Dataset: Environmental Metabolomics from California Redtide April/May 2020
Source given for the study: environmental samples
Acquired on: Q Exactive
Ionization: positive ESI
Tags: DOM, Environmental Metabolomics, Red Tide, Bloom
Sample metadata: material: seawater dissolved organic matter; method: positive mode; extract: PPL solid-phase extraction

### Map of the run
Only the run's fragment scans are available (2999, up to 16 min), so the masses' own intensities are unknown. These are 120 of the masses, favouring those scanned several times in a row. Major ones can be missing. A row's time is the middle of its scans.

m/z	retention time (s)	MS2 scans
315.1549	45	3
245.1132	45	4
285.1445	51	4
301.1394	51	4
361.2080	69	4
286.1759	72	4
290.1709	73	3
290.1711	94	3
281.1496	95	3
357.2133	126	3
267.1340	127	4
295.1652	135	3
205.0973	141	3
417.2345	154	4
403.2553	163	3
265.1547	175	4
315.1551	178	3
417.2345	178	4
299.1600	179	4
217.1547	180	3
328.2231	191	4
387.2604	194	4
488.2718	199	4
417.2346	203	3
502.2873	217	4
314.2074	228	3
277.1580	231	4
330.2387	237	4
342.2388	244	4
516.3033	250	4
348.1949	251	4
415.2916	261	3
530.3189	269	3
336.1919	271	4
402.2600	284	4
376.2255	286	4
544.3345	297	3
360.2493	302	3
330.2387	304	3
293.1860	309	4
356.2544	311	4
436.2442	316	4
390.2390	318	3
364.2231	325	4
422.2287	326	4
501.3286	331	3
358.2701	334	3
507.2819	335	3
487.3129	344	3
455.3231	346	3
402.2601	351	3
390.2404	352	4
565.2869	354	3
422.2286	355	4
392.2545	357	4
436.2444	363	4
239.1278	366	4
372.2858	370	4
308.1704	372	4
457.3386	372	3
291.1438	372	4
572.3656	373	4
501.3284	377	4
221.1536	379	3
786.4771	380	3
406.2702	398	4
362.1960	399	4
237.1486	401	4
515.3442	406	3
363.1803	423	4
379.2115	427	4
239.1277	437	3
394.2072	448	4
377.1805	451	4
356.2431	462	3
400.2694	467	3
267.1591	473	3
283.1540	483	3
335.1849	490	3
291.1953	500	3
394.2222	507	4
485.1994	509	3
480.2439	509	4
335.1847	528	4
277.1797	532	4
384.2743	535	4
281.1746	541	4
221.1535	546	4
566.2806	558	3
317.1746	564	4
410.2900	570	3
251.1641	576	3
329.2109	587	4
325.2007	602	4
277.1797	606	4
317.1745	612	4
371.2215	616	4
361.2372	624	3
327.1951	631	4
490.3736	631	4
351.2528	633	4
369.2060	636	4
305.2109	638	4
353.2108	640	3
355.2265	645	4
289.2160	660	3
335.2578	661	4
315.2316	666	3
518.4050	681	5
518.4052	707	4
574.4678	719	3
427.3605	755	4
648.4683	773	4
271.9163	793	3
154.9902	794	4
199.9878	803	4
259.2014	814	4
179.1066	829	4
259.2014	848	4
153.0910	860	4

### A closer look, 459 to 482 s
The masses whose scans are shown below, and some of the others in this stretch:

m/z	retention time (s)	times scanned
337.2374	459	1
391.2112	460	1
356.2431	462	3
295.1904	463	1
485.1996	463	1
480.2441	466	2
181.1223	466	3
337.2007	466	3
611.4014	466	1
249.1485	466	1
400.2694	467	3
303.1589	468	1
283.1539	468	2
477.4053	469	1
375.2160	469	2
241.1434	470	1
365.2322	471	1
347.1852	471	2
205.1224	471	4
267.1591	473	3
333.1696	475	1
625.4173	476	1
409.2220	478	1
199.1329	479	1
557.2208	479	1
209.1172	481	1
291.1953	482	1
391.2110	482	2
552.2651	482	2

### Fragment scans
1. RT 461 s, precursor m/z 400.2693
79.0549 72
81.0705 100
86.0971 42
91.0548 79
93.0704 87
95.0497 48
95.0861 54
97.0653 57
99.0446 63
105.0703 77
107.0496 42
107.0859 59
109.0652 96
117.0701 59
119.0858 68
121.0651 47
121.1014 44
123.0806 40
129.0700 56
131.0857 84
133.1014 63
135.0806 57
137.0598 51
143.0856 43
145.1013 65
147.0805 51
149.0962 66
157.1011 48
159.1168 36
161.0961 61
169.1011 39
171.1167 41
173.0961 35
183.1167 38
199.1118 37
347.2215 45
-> The ion is C21H38NO6+. Confidence 0.97.
Peak assignments:
347.2215 = C21H31O4+
199.1118 = C14H15O+
183.1167 = C14H15+
173.0961 = C12H13O+
171.1167 = C13H15+
169.1011 = C13H13+
161.0961 = C11H13O+
159.1168 = C12H15+
157.1011 = C12H13+
149.0962 = C10H13O+
147.0805 = C10H11O+
145.1013 = C11H13+
143.0856 = C11H11+
137.0598 = C8H9O2+
135.0806 = C9H11O+
133.1014 = C10H13+
131.0857 = C10H11+
129.0700 = C10H9+
123.0806 = C8H11O+
121.1014 = C9H13+
121.0651 = C8H9O+
119.0858 = C9H11+
117.0701 = C9H9+
109.0652 = C7H9O+
107.0859 = C8H11+
107.0496 = C7H7O+
105.0703 = C8H9+
99.0446 = C5H7O2+
97.0653 = C6H9O+
95.0861 = C7H11+
95.0497 = C6H7O+
93.0704 = C7H9+
91.0548 = C7H7+
81.0705 = C6H9+
79.0549 = C6H7+

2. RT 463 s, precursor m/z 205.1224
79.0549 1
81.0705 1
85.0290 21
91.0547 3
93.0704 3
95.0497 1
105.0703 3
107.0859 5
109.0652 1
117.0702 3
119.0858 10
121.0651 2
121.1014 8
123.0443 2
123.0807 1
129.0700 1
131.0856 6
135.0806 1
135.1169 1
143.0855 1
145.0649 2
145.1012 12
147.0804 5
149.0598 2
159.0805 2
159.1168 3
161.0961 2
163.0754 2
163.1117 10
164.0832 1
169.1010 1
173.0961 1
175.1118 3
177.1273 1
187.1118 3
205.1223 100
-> The ion is C13H17O2+. Confidence 1.00.
Peak assignments:
205.1223 = C13H17O2+ precursor
187.1118 = C13H15O+
177.1273 = C12H17O+
175.1118 = C12H15O+
173.0961 = C12H13O+
169.1010 = C13H13+
163.1117 = C11H15O+
163.0754 = C10H11O2+
161.0961 = C11H13O+
159.1168 = C12H15+
159.0805 = C11H11O+
149.0598 = C9H9O2+
147.0804 = C10H11O+
145.1012 = C11H13+
145.0649 = C10H9O+
143.0855 = C11H11+
135.1169 = C10H15+
135.0806 = C9H11O+
131.0856 = C10H11+
129.0700 = C10H9+
123.0807 = C8H11O+
123.0443 = C7H7O2+
121.1014 = C9H13+
121.0651 = C8H9O+
119.0858 = C9H11+
117.0702 = C9H9+
109.0652 = C7H9O+
107.0859 = C8H11+
105.0703 = C8H9+
95.0497 = C6H7O+
93.0704 = C7H9+
91.0547 = C7H7+
85.0290 = C4H5O2+
81.0705 = C6H9+
79.0549 = C6H7+

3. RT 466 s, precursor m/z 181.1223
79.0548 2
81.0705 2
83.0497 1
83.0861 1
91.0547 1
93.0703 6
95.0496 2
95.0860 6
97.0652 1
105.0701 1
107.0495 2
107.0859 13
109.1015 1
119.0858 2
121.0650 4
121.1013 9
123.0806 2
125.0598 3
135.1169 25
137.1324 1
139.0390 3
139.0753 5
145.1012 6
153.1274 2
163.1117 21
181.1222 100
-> [M+H]+, C11H16O2, CC1(C)CCCC2(C)OC(=O)C=C12, Dihydroactinidiolide [level 2].
Peak assignments:
181.1222 = C11H17O2+ precursor
163.1117 = C11H15O+
153.1274 = C10H17O+
145.1012 = C11H13+
139.0753 = C8H11O2+
137.1324 = C10H17+
135.1169 = C10H15+
125.0598 = C7H9O2+
123.0806 = C8H11O+
121.1013 = C9H13+
121.0650 = C8H9O+
119.0858 = C9H11+
109.1015 = C8H13+
107.0859 = C8H11+
107.0495 = C7H7O+
105.0701 = C8H9+
97.0652 = C6H9O+
95.0860 = C7H11+
93.0703 = C7H9+
91.0547 = C7H7+
83.0861 = C6H11+
81.0705 = C6H9+
79.0548 = C6H7+

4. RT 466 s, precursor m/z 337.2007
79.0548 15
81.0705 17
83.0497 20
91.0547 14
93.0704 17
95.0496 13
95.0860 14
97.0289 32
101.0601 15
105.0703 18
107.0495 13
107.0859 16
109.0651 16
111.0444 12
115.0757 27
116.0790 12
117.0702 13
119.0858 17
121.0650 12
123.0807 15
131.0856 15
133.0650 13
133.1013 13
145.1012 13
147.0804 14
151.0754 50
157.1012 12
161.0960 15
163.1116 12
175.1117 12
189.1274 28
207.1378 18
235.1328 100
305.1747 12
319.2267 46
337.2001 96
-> The ion is C19H29O5+. Confidence 1.00.
Peak assignments:
337.2001 = C19H29O5+ precursor
305.1747 = C18H25O4+
235.1328 = C14H19O3+
207.1378 = C13H19O2+
189.1274 = C13H17O+
175.1117 = C12H15O+
163.1116 = C11H15O+
161.0960 = C11H13O+
157.1012 = C12H13+
151.0754 = C9H11O2+
147.0804 = C10H11O+
145.1012 = C11H13+
133.1013 = C10H13+
133.0650 = C9H9O+
131.0856 = C10H11+
123.0807 = C8H11O+
121.0650 = C8H9O+
119.0858 = C9H11+
117.0702 = C9H9+
115.0757 = C6H11O2+
111.0444 = C6H7O2+
109.0651 = C7H9O+
107.0859 = C8H11+
107.0495 = C7H7O+
105.0703 = C8H9+
101.0601 = C5H9O2+
97.0289 = C5H5O2+
95.0860 = C7H11+
95.0496 = C6H7O+
93.0704 = C7H9+
91.0547 = C7H7+
83.0497 = C5H7O+
81.0705 = C6H9+
79.0548 = C6H7+

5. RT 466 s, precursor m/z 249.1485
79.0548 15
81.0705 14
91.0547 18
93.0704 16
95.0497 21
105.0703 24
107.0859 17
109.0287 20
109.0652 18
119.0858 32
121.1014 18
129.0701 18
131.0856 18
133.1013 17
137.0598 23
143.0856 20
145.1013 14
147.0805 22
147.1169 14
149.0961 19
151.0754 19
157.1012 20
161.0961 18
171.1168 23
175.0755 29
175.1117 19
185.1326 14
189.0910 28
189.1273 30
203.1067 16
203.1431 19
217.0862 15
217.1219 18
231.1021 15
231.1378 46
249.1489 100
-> Likely formula C15H20O3 ([M+H]+, ion C15H21O3+). Confidence 0.76.
Peak assignments:
249.1489 = C15H21O3+ precursor
231.1378 = C15H19O2+
217.1219 = C14H17O2+
203.1431 = C14H19O+
203.1067 = C13H15O2+
189.1273 = C13H17O+
189.0910 = C12H13O2+
185.1326 = C14H17+
175.1117 = C12H15O+
175.0755 = C11H11O2+
171.1168 = C13H15+
161.0961 = C11H13O+
157.1012 = C12H13+
151.0754 = C9H11O2+
149.0961 = C10H13O+
147.1169 = C11H15+
147.0805 = C10H11O+
145.1013 = C11H13+
143.0856 = C11H11+
137.0598 = C8H9O2+
133.1013 = C10H13+
131.0856 = C10H11+
129.0701 = C10H9+
121.1014 = C9H13+
119.0858 = C9H11+
109.0652 = C7H9O+
109.0287 = C6H5O2+
107.0859 = C8H11+
105.0703 = C8H9+
95.0497 = C6H7O+
93.0704 = C7H9+
91.0547 = C7H7+
81.0705 = C6H9+
79.0548 = C6H7+

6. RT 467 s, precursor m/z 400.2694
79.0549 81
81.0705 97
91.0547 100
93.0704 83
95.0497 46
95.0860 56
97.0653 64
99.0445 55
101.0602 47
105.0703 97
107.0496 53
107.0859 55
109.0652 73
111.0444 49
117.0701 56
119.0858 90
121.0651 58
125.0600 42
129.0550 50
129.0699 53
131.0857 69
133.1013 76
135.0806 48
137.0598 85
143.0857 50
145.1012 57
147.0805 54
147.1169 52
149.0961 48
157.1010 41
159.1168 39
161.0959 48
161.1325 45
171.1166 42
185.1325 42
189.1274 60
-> Likely formula C21H34O6 ([M+NH4]+, ion C21H38NO6+). Confidence 0.97.
Peak assignments:
189.1274 = C13H17O+
185.1325 = C14H17+
171.1166 = C13H15+
161.1325 = C12H17+
161.0959 = C11H13O+
159.1168 = C12H15+
157.1010 = C12H13+
149.0961 = C10H13O+
147.1169 = C11H15+
147.0805 = C10H11O+
145.1012 = C11H13+
143.0857 = C11H11+
137.0598 = C8H9O2+
135.0806 = C9H11O+
133.1013 = C10H13+
131.0857 = C10H11+
129.0699 = C10H9+
129.0550 = C6H9O3+
125.0600 = C7H9O2+
121.0651 = C8H9O+
119.0858 = C9H11+
117.0701 = C9H9+
111.0444 = C6H7O2+
109.0652 = C7H9O+
107.0859 = C8H11+
107.0496 = C7H7O+
105.0703 = C8H9+
101.0602 = C5H9O2+
99.0445 = C5H7O2+
97.0653 = C6H9O+
95.0860 = C7H11+
95.0497 = C6H7O+
93.0704 = C7H9+
91.0547 = C7H7+
81.0705 = C6H9+
79.0549 = C6H7+

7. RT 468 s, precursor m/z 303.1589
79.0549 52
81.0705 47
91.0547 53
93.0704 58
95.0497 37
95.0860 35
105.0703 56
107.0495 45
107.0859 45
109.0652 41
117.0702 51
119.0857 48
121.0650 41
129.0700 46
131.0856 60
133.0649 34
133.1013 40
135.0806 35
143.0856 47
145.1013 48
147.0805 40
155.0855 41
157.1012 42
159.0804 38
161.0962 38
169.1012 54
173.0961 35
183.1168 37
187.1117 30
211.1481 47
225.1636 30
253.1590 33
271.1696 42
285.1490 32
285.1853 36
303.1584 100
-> The ion is C18H23O4+. Confidence 0.99.
Peak assignments:
303.1584 = C18H23O4+ precursor
285.1490 = C18H21O3+
225.1636 = C17H21+
211.1481 = C16H19+
187.1117 = C13H15O+
183.1168 = C14H15+
173.0961 = C12H13O+
169.1012 = C13H13+
161.0962 = C11H13O+
159.0804 = C11H11O+
157.1012 = C12H13+
155.0855 = C12H11+
147.0805 = C10H11O+
145.1013 = C11H13+
143.0856 = C11H11+
135.0806 = C9H11O+
133.1013 = C10H13+
133.0649 = C9H9O+
131.0856 = C10H11+
129.0700 = C10H9+
121.0650 = C8H9O+
119.0857 = C9H11+
117.0702 = C9H9+
109.0652 = C7H9O+
107.0859 = C8H11+
107.0495 = C7H7O+
105.0703 = C8H9+
95.0860 = C7H11+
95.0497 = C6H7O+
93.0704 = C7H9+
91.0547 = C7H7+
81.0705 = C6H9+
79.0549 = C6H7+

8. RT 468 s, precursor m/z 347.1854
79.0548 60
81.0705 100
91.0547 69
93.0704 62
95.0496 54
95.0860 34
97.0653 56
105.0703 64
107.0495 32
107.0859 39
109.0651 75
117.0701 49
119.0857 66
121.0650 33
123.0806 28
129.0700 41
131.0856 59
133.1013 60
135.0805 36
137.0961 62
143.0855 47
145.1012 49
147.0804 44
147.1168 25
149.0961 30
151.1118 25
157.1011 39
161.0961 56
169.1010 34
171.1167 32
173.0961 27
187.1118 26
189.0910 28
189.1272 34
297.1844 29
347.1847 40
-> Ion formula probably C20H27O5+. Confidence 0.63.
Peak assignments:
347.1847 = C20H27O5+ precursor
189.1272 = C13H17O+
189.0910 = C12H13O2+
187.1118 = C13H15O+
173.0961 = C12H13O+
171.1167 = C13H15+
169.1010 = C13H13+
161.0961 = C11H13O+
157.1011 = C12H13+
151.1118 = C10H15O+
149.0961 = C10H13O+
147.1168 = C11H15+
147.0804 = C10H11O+
145.1012 = C11H13+
143.0855 = C11H11+
137.0961 = C9H13O+
135.0805 = C9H11O+
133.1013 = C10H13+
131.0856 = C10H11+
129.0700 = C10H9+
123.0806 = C8H11O+
121.0650 = C8H9O+
119.0857 = C9H11+
117.0701 = C9H9+
109.0651 = C7H9O+
107.0859 = C8H11+
107.0495 = C7H7O+
105.0703 = C8H9+
97.0653 = C6H9O+
95.0860 = C7H11+
95.0496 = C6H7O+
93.0704 = C7H9+
91.0547 = C7H7+
81.0705 = C6H9+
79.0548 = C6H7+

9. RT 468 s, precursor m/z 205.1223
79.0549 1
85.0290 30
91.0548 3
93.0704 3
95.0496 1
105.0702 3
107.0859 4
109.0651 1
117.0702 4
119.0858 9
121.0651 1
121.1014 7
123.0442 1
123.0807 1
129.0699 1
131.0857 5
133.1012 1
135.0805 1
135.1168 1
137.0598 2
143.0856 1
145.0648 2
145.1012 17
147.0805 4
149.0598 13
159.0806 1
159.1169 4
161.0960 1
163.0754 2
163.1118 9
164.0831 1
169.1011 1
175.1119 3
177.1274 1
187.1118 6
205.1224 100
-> The ion is C13H17O2+. Confidence 1.00.
Peak assignments:
205.1224 = C13H17O2+ precursor
187.1118 = C13H15O+
175.1119 = C12H15O+
163.1118 = C11H15O+
163.0754 = C10H11O2+
161.0960 = C11H13O+
159.1169 = C12H15+
159.0806 = C11H11O+
149.0598 = C9H9O2+
147.0805 = C10H11O+
145.1012 = C11H13+
145.0648 = C10H9O+
137.0598 = C8H9O2+
135.1168 = C10H15+
131.0857 = C10H11+
121.1014 = C9H13+
121.0651 = C8H9O+
119.0858 = C9H11+
117.0702 = C9H9+
109.0651 = C7H9O+
107.0859 = C8H11+
105.0702 = C8H9+
93.0704 = C7H9+
91.0548 = C7H7+
85.0290 = C4H5O2+

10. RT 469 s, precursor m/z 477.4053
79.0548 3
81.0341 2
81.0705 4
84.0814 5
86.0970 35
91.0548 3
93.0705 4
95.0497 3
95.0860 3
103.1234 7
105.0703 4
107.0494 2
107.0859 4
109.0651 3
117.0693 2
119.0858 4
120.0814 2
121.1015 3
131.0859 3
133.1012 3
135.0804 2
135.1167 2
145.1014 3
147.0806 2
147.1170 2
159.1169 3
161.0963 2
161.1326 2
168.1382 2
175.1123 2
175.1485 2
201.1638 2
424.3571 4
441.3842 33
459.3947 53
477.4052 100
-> Likely formula C29H52N2O3 ([M+H]+, ion C29H53N2O3+). Confidence 0.94. Likely class: Steroids and steroid derivatives.
Peak assignments:
477.4052 = C29H53N2O3+ precursor
459.3947 = C29H51N2O2+
441.3842 = C29H49N2O+
424.3571 = C29H46NO+
201.1638 = C15H21+
175.1485 = C13H19+
175.1123 = C12H15O+
161.1326 = C12H17+
161.0963 = C11H13O+
159.1169 = C12H15+
147.0806 = C10H11O+
145.1014 = C11H13+
135.0804 = C9H11O+
133.1012 = C10H13+
131.0859 = C10H11+
121.1015 = C9H13+
120.0814 = C8H10N+
119.0858 = C9H11+
117.0693 = C9H9+
109.0651 = C7H9O+
107.0859 = C8H11+
105.0703 = C8H9+
103.1234 = C5H15N2+
95.0860 = C7H11+
95.0497 = C6H7O+
93.0705 = C7H9+
91.0548 = C7H7+
86.0970 = C5H12N+
84.0814 = C5H10N+
81.0705 = C6H9+
79.0548 = C6H7+
Ranked candidates for C29H52N2O3 [M+H]+:
CC(CCC(=O)NCCCCCN)C1CCC2C3CC(O)C4CC(O)CCC4(C)C3CCC12C (in silico) 0.19
none of these 0.81

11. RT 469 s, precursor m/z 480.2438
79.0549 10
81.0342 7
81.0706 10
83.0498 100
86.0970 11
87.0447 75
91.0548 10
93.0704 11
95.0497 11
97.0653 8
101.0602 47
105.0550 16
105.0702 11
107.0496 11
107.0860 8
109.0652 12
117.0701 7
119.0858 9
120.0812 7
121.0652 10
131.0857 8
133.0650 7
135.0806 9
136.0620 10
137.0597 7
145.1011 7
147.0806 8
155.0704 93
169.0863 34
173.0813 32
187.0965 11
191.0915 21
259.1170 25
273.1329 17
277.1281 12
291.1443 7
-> Likely formula C21H34O11 ([M+NH4]+, ion C21H38NO11+). Confidence 0.96. Likely class: Carboxylic acids and derivatives.
Peak assignments:
291.1443 = C13H23O7+
277.1281 = C12H21O7+
273.1329 = C13H21O6+
191.0915 = C8H15O5+
187.0965 = C9H15O4+
173.0813 = C8H13O4+
169.0863 = C9H13O3+
155.0704 = C8H11O3+
147.0806 = C10H11O+
145.1011 = C11H13+
137.0597 = C8H9O2+
135.0806 = C9H11O+
133.0650 = C9H9O+
131.0857 = C10H11+
121.0652 = C8H9O+
119.0858 = C9H11+
117.0701 = C9H9+
109.0652 = C7H9O+
107.0860 = C8H11+
107.0496 = C7H7O+
105.0702 = C8H9+
105.0550 = C4H9O3+
101.0602 = C5H9O2+
97.0653 = C6H9O+
95.0497 = C6H7O+
93.0704 = C7H9+
91.0548 = C7H7+
87.0447 = C4H7O2+
83.0498 = C5H7O+
81.0706 = C6H9+
81.0342 = C5H5O+
79.0549 = C6H7+

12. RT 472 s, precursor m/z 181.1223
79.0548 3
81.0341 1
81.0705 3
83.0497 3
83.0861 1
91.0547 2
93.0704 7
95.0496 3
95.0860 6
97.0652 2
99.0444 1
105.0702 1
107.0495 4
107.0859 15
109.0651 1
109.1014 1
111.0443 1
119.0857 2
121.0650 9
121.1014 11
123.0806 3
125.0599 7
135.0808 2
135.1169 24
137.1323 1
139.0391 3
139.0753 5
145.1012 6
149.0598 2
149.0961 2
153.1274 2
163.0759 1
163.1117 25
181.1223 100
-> Neutral formula C11H16O2 ([M+H]+); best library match Dihydroactinidiolide, SMILES C1(=O)C=C2C(C)(C)CCCC2(C)O1.
Peak assignments:
181.1223 = C11H17O2+ precursor
163.1117 = C11H15O+
153.1274 = C10H17O+
145.1012 = C11H13+
139.0753 = C8H11O2+
137.1323 = C10H17+
135.1169 = C10H15+
125.0599 = C7H9O2+
123.0806 = C8H11O+
121.1014 = C9H13+
121.0650 = C8H9O+
119.0857 = C9H11+
111.0443 = C6H7O2+
109.1014 = C8H13+
107.0859 = C8H11+
107.0495 = C7H7O+
105.0702 = C8H9+
97.0652 = C6H9O+
95.0860 = C7H11+
93.0704 = C7H9+
91.0547 = C7H7+
83.0861 = C6H11+
81.0705 = C6H9+
79.0548 = C6H7+

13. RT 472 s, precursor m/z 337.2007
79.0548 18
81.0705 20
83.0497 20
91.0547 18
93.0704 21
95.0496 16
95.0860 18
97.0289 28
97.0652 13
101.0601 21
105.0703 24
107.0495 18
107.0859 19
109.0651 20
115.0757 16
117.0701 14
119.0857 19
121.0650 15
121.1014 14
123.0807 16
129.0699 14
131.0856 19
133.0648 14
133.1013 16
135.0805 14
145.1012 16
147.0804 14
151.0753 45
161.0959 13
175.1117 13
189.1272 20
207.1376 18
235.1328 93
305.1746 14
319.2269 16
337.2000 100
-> Likely formula C19H28O5 ([M+H]+, ion C19H29O5+). Confidence 0.77.
Peak assignments:
337.2000 = C19H29O5+ precursor
305.1746 = C18H25O4+
235.1328 = C14H19O3+
207.1376 = C13H19O2+
189.1272 = C13H17O+
175.1117 = C12H15O+
161.0959 = C11H13O+
151.0753 = C9H11O2+
147.0804 = C10H11O+
145.1012 = C11H13+
135.0805 = C9H11O+
133.1013 = C10H13+
133.0648 = C9H9O+
131.0856 = C10H11+
129.0699 = C10H9+
123.0807 = C8H11O+
121.1014 = C9H13+
121.0650 = C8H9O+
119.0857 = C9H11+
117.0701 = C9H9+
115.0757 = C6H11O2+
109.0651 = C7H9O+
107.0859 = C8H11+
107.0495 = C7H7O+
105.0703 = C8H9+
101.0601 = C5H9O2+
97.0652 = C6H9O+
97.0289 = C5H5O2+
95.0860 = C7H11+
95.0496 = C6H7O+
93.0704 = C7H9+
91.0547 = C7H7+
83.0497 = C5H7O+
81.0705 = C6H9+
79.0548 = C6H7+

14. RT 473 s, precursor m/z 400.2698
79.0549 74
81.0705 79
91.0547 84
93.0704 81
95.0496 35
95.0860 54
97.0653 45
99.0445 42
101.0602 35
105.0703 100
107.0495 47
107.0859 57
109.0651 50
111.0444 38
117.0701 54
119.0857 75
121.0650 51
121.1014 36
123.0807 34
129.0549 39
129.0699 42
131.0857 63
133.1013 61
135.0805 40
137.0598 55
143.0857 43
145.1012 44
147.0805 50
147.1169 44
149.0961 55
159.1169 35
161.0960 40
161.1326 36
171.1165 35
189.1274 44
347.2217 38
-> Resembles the [M+NH4]+ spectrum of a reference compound (CC1CCC2(C)C(CC(O)C(O)C23CO3)C1(C)CCC1=CC(=O)OC1O, m/z 384.2381); the precursor differs by +CH4. Ion C21H38NO6+, neutral C21H34O6. Treat the relationship as a lead only.
Peak assignments:
189.1274 = C13H17O+
171.1165 = C13H15+
161.1326 = C12H17+
161.0960 = C11H13O+
159.1169 = C12H15+
149.0961 = C10H13O+
147.1169 = C11H15+
147.0805 = C10H11O+
145.1012 = C11H13+
143.0857 = C11H11+
135.0805 = C9H11O+
133.1013 = C10H13+
131.0857 = C10H11+
123.0807 = C8H11O+
121.1014 = C9H13+
121.0650 = C8H9O+
119.0857 = C9H11+
117.0701 = C9H9+
111.0444 = C6H7O2+
109.0651 = C7H9O+
107.0859 = C8H11+
105.0703 = C8H9+
97.0653 = C6H9O+
95.0860 = C7H11+
95.0496 = C6H7O+
93.0704 = C7H9+
91.0547 = C7H7+
81.0705 = C6H9+
79.0549 = C6H7+

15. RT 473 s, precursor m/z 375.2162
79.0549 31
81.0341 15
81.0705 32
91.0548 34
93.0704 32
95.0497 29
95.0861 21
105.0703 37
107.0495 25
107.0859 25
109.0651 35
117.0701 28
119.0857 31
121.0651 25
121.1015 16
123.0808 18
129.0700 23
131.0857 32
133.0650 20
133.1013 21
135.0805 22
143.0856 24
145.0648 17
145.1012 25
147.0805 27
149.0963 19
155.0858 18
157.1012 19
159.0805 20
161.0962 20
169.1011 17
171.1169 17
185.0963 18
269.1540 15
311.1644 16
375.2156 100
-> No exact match. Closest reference: Bufarenogin, CC12CCC(O)CC1CCC1C2C(=O)C(O)C2(C)C(c3ccc(=O)oc3)CCC12O ([M+H]+ 417.2272), shifted by -42.0106 (-C2H2O). That gives C22H30O5 ([M+H]+). Treat the relationship as a lead only.
Peak assignments:
375.2156 = C22H31O5+ precursor
185.0963 = C13H13O+
171.1169 = C13H15+
169.1011 = C13H13+
161.0962 = C11H13O+
159.0805 = C11H11O+
157.1012 = C12H13+
155.0858 = C12H11+
149.0963 = C10H13O+
147.0805 = C10H11O+
145.1012 = C11H13+
145.0648 = C10H9O+
143.0856 = C11H11+
135.0805 = C9H11O+
133.1013 = C10H13+
133.0650 = C9H9O+
131.0857 = C10H11+
129.0700 = C10H9+
121.1015 = C9H13+
121.0651 = C8H9O+
119.0857 = C9H11+
117.0701 = C9H9+
109.0651 = C7H9O+
107.0859 = C8H11+
107.0495 = C7H7O+
105.0703 = C8H9+
95.0861 = C7H11+
95.0497 = C6H7O+
93.0704 = C7H9+
91.0548 = C7H7+
81.0705 = C6H9+
81.0341 = C5H5O+
79.0549 = C6H7+

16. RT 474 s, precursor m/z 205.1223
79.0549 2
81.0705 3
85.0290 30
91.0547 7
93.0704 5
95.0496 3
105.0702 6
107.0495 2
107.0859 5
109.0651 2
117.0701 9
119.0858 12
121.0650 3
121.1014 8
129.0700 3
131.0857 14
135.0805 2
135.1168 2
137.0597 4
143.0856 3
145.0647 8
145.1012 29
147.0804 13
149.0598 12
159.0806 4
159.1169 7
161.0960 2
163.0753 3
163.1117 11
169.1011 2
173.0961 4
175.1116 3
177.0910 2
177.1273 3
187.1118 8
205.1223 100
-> The ion is C13H17O2+. Confidence 1.00.
Peak assignments:
205.1223 = C13H17O2+ precursor
187.1118 = C13H15O+
177.1273 = C12H17O+
177.0910 = C11H13O2+
175.1116 = C12H15O+
173.0961 = C12H13O+
169.1011 = C13H13+
163.1117 = C11H15O+
163.0753 = C10H11O2+
161.0960 = C11H13O+
159.1169 = C12H15+
159.0806 = C11H11O+
149.0598 = C9H9O2+
147.0804 = C10H11O+
145.1012 = C11H13+
145.0647 = C10H9O+
143.0856 = C11H11+
137.0597 = C8H9O2+
135.1168 = C10H15+
135.0805 = C9H11O+
131.0857 = C10H11+
129.0700 = C10H9+
121.1014 = C9H13+
121.0650 = C8H9O+
119.0858 = C9H11+
117.0701 = C9H9+
109.0651 = C7H9O+
107.0859 = C8H11+
107.0495 = C7H7O+
105.0702 = C8H9+
95.0496 = C6H7O+
93.0704 = C7H9+
91.0547 = C7H7+
85.0290 = C4H5O2+
81.0705 = C6H9+
79.0549 = C6H7+

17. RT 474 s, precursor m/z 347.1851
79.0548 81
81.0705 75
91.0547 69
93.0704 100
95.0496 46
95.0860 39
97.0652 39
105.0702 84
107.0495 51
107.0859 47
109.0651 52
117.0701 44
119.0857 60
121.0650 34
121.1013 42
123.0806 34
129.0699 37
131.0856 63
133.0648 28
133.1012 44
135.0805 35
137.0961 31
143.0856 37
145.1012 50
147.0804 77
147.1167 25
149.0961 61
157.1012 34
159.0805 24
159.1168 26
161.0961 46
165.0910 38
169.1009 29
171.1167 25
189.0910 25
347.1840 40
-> The ion is C20H27O5+. Confidence 0.99.
Peak assignments:
347.1840 = C20H27O5+ precursor
189.0910 = C12H13O2+
171.1167 = C13H15+
169.1009 = C13H13+
165.0910 = C10H13O2+
161.0961 = C11H13O+
159.1168 = C12H15+
159.0805 = C11H11O+
157.1012 = C12H13+
149.0961 = C10H13O+
147.1167 = C11H15+
147.0804 = C10H11O+
145.1012 = C11H13+
143.0856 = C11H11+
137.0961 = C9H13O+
135.0805 = C9H11O+
133.1012 = C10H13+
133.0648 = C9H9O+
131.0856 = C10H11+
129.0699 = C10H9+
123.0806 = C8H11O+
121.1013 = C9H13+
121.0650 = C8H9O+
119.0857 = C9H11+
117.0701 = C9H9+
109.0651 = C7H9O+
107.0859 = C8H11+
107.0495 = C7H7O+
105.0702 = C8H9+
97.0652 = C6H9O+
95.0860 = C7H11+
95.0496 = C6H7O+
93.0704 = C7H9+
91.0547 = C7H7+
81.0705 = C6H9+
79.0548 = C6H7+

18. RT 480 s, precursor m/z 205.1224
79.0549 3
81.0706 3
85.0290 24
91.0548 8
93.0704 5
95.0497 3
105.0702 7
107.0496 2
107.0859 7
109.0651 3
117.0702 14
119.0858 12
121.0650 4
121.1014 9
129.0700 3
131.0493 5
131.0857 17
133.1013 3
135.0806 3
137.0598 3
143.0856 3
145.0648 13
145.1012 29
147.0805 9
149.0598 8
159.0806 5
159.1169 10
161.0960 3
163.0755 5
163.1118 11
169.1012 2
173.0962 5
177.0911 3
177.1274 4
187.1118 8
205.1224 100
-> The ion is C13H17O2+. Confidence 1.00.
Peak assignments:
205.1224 = C13H17O2+ precursor
187.1118 = C13H15O+
177.1274 = C12H17O+
177.0911 = C11H13O2+
173.0962 = C12H13O+
169.1012 = C13H13+
163.1118 = C11H15O+
163.0755 = C10H11O2+
161.0960 = C11H13O+
159.1169 = C12H15+
159.0806 = C11H11O+
149.0598 = C9H9O2+
147.0805 = C10H11O+
145.1012 = C11H13+
145.0648 = C10H9O+
143.0856 = C11H11+
137.0598 = C8H9O2+
135.0806 = C9H11O+
133.1013 = C10H13+
131.0857 = C10H11+
131.0493 = C9H7O+
129.0700 = C10H9+
121.1014 = C9H13+
121.0650 = C8H9O+
119.0858 = C9H11+
117.0702 = C9H9+
109.0651 = C7H9O+
107.0859 = C8H11+
107.0496 = C7H7O+
105.0702 = C8H9+
95.0497 = C6H7O+
93.0704 = C7H9+
91.0548 = C7H7+
85.0290 = C4H5O2+
81.0706 = C6H9+
79.0549 = C6H7+

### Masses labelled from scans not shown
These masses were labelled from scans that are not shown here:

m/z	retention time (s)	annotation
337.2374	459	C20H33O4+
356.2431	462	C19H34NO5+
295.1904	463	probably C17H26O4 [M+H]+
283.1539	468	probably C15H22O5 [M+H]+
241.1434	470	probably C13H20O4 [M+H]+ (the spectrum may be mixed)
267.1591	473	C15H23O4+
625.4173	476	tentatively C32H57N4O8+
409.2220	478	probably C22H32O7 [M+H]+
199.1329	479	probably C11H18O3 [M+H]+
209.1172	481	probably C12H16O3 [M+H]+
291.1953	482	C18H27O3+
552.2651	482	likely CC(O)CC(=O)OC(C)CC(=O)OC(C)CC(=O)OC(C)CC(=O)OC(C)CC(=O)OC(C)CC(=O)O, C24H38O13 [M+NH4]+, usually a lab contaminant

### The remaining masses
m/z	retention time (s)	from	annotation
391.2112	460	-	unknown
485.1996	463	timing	probably [M+Na]+ of the molecule that gives 480.2441 (C21H34O11)
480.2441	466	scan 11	probably C21H34O11 [M+NH4]+
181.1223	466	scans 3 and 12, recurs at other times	putatively Dihydroactinidiolide, C11H16O2 [M+H]+ (perhaps background, or a peak's tail)
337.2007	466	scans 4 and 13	probably C19H28O5 [M+H]+
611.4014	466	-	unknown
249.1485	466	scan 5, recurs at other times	probably C15H20O3 [M+H]+ (perhaps background, or a peak's tail)
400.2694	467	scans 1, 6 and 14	probably C21H34O6 [M+NH4]+
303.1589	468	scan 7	C18H23O4+
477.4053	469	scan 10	probably C29H52N2O3 [M+H]+
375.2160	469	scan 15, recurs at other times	probably C22H30O5 [M+H]+ (perhaps background, or a peak's tail)
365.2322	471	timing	probably [M+H-H2O]+ of the molecule that gives 400.2694 (C21H34O6)
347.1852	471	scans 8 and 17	tentatively C20H27O5+
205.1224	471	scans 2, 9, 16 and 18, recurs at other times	C13H17O2+ (perhaps background, or a peak's tail)
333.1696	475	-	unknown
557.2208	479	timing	probably [M+Na]+ of the molecule that gives 552.2651 (C24H38O13), usually a lab contaminant
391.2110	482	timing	probably [M+H-H2O]+ of the molecule that gives 409.2220 (C22H32O7)

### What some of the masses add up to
- At 466 s, 2 masses probably come from one molecule, C21H34O11: 480.2441 [M+NH4]+ and 485.1996 [M+Na]+.
- At 467 s, 2 masses probably come from one molecule, C21H34O6: 400.2694 [M+NH4]+ and 365.2322 [M+H-H2O]+.
- At 478 s, 2 masses probably come from one molecule, C22H32O7: 409.2220 [M+H]+ and 391.2110 [M+H-H2O]+.
- At 482 s, 2 masses probably come from one molecule, likely CC(O)CC(=O)OC(C)CC(=O)OC(C)CC(=O)OC(C)CC(=O)OC(C)CC(=O)OC(C)CC(=O)O (C24H38O13), usually a lab contaminant: 552.2651 [M+NH4]+ and 557.2208 [M+Na]+.